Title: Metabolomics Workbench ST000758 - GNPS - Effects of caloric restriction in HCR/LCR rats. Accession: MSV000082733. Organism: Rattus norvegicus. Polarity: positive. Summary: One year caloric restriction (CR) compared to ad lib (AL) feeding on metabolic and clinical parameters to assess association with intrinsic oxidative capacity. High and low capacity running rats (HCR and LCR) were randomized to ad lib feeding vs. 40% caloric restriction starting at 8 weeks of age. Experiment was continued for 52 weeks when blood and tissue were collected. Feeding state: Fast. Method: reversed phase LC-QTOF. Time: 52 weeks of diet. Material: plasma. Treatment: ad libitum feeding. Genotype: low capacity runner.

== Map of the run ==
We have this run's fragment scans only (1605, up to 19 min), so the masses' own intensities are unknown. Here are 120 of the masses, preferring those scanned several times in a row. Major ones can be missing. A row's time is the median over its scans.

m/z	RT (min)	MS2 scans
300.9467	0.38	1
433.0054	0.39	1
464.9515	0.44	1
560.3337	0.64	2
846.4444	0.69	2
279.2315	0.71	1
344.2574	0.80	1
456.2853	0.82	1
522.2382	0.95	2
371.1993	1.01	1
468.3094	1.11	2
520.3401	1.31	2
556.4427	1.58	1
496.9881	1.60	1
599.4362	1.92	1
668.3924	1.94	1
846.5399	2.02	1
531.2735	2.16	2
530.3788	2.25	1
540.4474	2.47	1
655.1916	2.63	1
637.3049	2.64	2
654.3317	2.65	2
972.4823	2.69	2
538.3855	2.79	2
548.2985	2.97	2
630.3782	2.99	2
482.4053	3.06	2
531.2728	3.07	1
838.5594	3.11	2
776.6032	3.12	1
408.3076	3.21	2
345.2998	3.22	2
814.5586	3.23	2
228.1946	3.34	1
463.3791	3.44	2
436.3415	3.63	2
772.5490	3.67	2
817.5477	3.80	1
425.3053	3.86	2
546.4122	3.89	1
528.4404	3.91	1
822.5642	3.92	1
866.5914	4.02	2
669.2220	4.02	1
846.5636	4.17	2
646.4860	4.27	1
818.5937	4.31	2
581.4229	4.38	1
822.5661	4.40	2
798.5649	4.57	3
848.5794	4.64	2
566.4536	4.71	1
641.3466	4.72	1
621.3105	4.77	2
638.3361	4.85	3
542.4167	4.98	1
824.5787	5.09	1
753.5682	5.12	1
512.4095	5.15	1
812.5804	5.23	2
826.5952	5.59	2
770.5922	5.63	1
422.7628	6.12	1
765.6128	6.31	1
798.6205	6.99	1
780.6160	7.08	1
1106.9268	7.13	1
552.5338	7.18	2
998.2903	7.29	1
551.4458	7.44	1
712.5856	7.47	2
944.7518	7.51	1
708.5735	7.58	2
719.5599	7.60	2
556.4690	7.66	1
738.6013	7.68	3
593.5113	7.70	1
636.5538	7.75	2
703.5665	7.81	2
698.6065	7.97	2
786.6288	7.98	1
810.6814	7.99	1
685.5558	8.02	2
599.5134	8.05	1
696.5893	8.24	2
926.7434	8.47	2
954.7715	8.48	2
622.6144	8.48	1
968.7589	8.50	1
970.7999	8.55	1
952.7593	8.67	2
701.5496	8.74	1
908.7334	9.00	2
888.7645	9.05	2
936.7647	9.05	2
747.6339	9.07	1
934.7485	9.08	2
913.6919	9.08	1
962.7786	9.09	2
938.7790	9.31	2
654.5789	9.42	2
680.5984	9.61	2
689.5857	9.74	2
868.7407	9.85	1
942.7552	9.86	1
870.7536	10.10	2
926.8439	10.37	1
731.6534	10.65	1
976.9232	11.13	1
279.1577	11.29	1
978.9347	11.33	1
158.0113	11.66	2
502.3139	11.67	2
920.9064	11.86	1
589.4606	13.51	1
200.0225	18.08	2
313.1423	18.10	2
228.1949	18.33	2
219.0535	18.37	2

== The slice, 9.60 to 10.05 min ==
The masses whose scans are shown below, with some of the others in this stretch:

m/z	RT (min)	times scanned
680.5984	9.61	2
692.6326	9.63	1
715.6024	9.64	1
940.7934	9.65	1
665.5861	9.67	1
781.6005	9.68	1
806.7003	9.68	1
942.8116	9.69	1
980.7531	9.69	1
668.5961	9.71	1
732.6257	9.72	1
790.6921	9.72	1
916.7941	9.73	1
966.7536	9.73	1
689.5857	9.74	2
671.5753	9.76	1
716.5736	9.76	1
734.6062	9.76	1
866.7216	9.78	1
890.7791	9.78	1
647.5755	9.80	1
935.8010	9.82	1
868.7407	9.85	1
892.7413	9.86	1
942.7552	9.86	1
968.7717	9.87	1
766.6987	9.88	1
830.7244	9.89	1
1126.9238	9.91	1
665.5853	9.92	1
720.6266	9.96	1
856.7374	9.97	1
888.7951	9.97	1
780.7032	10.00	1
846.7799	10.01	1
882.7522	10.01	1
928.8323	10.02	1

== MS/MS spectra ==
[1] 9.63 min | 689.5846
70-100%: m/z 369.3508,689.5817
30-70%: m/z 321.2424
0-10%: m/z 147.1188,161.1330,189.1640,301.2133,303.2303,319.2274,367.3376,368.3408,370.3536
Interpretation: Tentative composition C47H77O3+. Confidence 0.59.
Ranked candidates for C47H76O3 [M+H]+: CCCc1oc(C=CCCCCCCCCC(=O)OC2CCC3(C)C(=CCC4C3CCC3(C)C(C(C)CCCC(C)C)CCC43)C2)c(C)c1C 15% | other 85%
Peak formulas, by exact mass: 689.5817 C47H77O3+ precursor | 369.3508 C27H45+ | 321.2424 C20H33O3+ | 319.2274 C20H31O3+ | 303.2303 C20H31O2+

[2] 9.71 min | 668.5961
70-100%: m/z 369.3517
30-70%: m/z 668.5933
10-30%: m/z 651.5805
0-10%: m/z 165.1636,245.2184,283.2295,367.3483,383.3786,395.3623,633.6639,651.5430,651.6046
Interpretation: Tentatively the lipid CE 17:2;O (C44H74O3, [M+NH4]+). Confidence 0.62.
Peak formulas, by exact mass: 668.5933 C44H78NO3+ precursor | 369.3517 C27H45+

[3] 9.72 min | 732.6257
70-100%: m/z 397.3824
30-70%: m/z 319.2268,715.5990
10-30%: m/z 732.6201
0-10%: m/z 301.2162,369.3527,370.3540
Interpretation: Ion formula C47H83NNaO3+; adduct and structure open. This ion alone may not settle the call. Confidence 0.91.
Peak formulas, by exact mass: 732.6201 C47H83NNaO3+ precursor | 715.5990 C47H80NaO3+ | 369.3527 C27H45+

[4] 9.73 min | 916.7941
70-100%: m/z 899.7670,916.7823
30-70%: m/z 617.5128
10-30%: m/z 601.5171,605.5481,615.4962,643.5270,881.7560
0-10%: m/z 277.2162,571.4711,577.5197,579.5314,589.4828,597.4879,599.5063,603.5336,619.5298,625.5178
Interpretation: Tentative composition C57H106NO7+.
Peak formulas, by exact mass: 899.7670 C57H103O7+ | 881.7560 C57H101O6+ | 643.5270 C41H71O5+ | 619.5298 C39H71O5+ | 617.5128 C39H69O5+ | 615.4962 C39H67O5+ | 605.5481 C39H73O4+ | 603.5336 C39H71O4+ | 601.5171 C39H69O4+ | 599.5063 C39H67O4+ | 589.4828 C37H65O5+ | 579.5314 C37H71O4+ | 577.5197 C37H69O4+ | 571.4711 C37H63O4+ | 277.2162 C18H29O2+

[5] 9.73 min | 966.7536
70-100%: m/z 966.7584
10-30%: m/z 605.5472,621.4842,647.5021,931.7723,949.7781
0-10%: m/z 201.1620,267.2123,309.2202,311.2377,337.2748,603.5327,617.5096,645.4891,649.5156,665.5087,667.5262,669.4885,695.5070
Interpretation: triacylglycerol; TG 60:13; C63H96O6; [M+NH4]+.
Peak formulas, by exact mass: 966.7584 C63H100NO6+ precursor | 669.4885 C45H65O4+ | 667.5262 C43H71O5+ | 649.5156 C43H69O4+ | 647.5021 C43H67O4+ | 645.4891 C43H65O4+ | 621.4842 C41H65O4+ | 605.5472 C39H73O4+ | 603.5327 C39H71O4+ | 337.2748 C21H37O3+ | 311.2377 C22H31O+ | 309.2202 C22H29O+

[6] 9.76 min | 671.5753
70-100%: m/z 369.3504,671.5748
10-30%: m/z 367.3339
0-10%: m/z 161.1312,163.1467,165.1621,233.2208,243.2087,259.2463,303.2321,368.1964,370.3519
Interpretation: Tentatively the lipid CE 20:5 (C47H74O2, [M+H]+). Confidence 0.66.
Peak formulas, by exact mass: 671.5748 C47H75O2+ precursor | 369.3504 C27H45+ | 367.3339 C27H43+ | 303.2321 C20H31O2+

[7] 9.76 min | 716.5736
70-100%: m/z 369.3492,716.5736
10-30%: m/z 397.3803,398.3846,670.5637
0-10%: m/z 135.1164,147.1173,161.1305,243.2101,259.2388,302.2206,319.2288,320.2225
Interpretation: Tentative formulas, best first: C39H78N3O8+, score 0.14.

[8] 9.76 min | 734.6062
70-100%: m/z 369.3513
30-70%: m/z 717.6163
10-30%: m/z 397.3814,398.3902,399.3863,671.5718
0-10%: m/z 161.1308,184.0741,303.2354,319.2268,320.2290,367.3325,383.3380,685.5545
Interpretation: Tentative composition C48H80NO4+. Confidence 0.68.
Ranked candidates for C48H76O4 [M+NH4]+: COC(=O)CCCC=CCC=CCC=CCC=CCCCCC(=O)OC1CCC2(C)C(=CCC3C2CCC2(C)C(C(C)CCCC(C)C)CCC32)C1 (in silico) 16% | other 84%
Peak formulas, by exact mass: 685.5545 C47H73O3+ | 398.3902 C29H50+• | 397.3814 C29H49+ | 369.3513 C27H45+

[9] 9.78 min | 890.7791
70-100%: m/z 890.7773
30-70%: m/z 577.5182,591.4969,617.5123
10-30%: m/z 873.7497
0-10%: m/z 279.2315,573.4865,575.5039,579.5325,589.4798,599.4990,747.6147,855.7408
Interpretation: Tentative composition C55H104NO7+.
Peak formulas, by exact mass: 890.7773 C55H104NO7+ precursor | 873.7497 C55H101O7+ | 855.7408 C55H99O6+ | 617.5123 C39H69O5+ | 591.4969 C37H67O5+ | 589.4798 C37H65O5+ | 579.5325 C37H71O4+ | 577.5182 C37H69O4+ | 573.4865 C37H65O4+

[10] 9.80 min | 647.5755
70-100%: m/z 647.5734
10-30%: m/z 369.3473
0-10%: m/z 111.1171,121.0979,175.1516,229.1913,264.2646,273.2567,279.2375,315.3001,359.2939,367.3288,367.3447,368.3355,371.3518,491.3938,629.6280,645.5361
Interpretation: Tentative composition C45H75O2+.

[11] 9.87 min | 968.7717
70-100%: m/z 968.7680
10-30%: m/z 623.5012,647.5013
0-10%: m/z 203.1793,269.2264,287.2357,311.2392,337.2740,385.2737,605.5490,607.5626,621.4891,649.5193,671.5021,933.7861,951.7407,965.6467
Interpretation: triacylglycerol; TG 60:12; C63H98O6; [M+NH4]+. Sum composition; the individual chains are not resolved.
Peak formulas, by exact mass: 968.7680 C63H102NO6+ precursor | 951.7407 C63H99O6+ | 671.5021 C45H67O4+ | 649.5193 C43H69O4+ | 647.5013 C43H67O4+ | 623.5012 C41H67O4+ | 621.4891 C41H65O4+ | 607.5626 C39H75O4+ | 605.5490 C39H73O4+ | 337.2740 C21H37O3+ | 311.2392 C22H31O+ | 269.2264 C20H29+

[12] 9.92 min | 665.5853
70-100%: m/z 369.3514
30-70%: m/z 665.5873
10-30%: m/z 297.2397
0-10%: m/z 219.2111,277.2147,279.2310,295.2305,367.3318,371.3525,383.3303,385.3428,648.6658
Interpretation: Lipid CE 18:2;O (C45H76O3, [M+H]+); chains and positions are not fixed. Confidence 0.94.
Peak formulas, by exact mass: 665.5873 C45H77O3+ precursor | 383.3303 C27H43O+ | 371.3525 C23H47O3+ | 369.3514 C27H45+ | 279.2310 C18H31O2+ | 277.2147 C18H29O2+

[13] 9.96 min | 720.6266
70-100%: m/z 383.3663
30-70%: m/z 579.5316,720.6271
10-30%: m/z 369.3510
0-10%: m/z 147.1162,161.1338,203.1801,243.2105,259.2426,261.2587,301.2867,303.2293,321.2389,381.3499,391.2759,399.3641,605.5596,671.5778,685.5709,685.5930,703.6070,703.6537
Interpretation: Likely formula C48H78O3 ([M+NH4]+, ion C48H82NO3+). Confidence 0.83. Class: Steroids and steroid derivatives. This scan alone may not settle the call.
Peak formulas, by exact mass: 720.6271 C48H82NO3+ precursor | 685.5930 C48H77O2+ | 671.5778 C47H75O2+ | 399.3641 C28H47O+ | 383.3663 C28H47+ | 381.3499 C28H45+ | 369.3510 C27H45+ | 259.2426 C19H31+ | 147.1162 C11H15+

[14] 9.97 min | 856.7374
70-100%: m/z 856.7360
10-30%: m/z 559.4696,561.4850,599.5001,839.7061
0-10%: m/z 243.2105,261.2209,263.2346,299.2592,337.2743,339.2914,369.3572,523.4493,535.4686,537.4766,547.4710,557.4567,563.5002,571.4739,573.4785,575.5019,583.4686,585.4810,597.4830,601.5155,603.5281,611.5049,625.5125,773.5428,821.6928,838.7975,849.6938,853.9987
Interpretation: Ion formula C54H98NO6+; adduct and structure open. Confidence 1.00. Class: Glycerolipids.
Peak formulas, by exact mass: 856.7360 C54H98NO6+ precursor | 601.5155 C39H69O4+ | 599.5001 C39H67O4+ | 583.4686 C38H63O4+ | 575.5019 C37H67O4+ | 573.4785 C36H63NO4+• | 571.4739 C37H63O4+ | 563.5002 C36H67O4+ | 561.4850 C36H65O4+ | 559.4696 C36H63O4+ | 557.4567 C36H61O4+ | 547.4710 C35H63O4+ | 337.2743 C21H37O3+ | 299.2592 C18H35O3+ | 261.2209 C18H29O+

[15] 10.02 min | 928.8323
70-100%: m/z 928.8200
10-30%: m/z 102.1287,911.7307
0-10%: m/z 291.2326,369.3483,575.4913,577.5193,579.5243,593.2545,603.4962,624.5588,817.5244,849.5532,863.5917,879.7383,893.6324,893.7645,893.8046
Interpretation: Ion formula C59H110NO6+; adduct and structure open. This scan alone may not settle the call. Confidence 0.90.
Peak formulas, by exact mass: 624.5588 C38H74NO5+ | 603.4962 C38H67O5+ | 577.5193 C37H69O4+ | 291.2326 C19H31O2+

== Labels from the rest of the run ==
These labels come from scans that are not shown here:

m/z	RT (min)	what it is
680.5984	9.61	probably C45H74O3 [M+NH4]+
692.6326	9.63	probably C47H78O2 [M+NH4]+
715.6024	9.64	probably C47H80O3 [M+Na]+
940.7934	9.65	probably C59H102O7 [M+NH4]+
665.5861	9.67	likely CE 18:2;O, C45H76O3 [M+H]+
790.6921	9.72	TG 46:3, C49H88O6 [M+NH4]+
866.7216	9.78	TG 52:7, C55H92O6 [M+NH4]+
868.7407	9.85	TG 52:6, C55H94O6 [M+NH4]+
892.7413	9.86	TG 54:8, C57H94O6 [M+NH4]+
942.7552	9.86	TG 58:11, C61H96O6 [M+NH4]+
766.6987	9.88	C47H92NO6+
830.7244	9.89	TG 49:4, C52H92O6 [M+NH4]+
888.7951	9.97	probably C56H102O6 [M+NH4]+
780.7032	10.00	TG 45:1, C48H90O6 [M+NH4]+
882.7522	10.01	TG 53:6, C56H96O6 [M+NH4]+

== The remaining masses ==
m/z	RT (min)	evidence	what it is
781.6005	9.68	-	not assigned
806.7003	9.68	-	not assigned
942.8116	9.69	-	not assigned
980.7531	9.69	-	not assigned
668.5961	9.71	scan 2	tentatively CE 17:2;O, C44H74O3 [M+NH4]+
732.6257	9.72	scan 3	probably C47H83NNaO3+
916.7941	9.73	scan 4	tentatively C57H106NO7+
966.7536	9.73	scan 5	TG 60:13, C63H96O6 [M+NH4]+
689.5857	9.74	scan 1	tentatively C47H77O3+
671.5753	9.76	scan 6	tentatively CE 20:5, C47H74O2 [M+H]+
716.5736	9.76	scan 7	not assigned
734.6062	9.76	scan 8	tentatively C48H80NO4+
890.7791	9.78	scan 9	tentatively C55H104NO7+
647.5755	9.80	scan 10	tentatively C45H75O2+
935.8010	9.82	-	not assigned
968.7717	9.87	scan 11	TG 60:12, C63H98O6 [M+NH4]+
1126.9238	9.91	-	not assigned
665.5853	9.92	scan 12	CE 18:2;O, C45H76O3 [M+H]+
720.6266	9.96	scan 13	probably C48H78O3 [M+NH4]+
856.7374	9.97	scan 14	C54H98NO6+
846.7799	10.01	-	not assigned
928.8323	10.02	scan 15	probably C59H110NO6+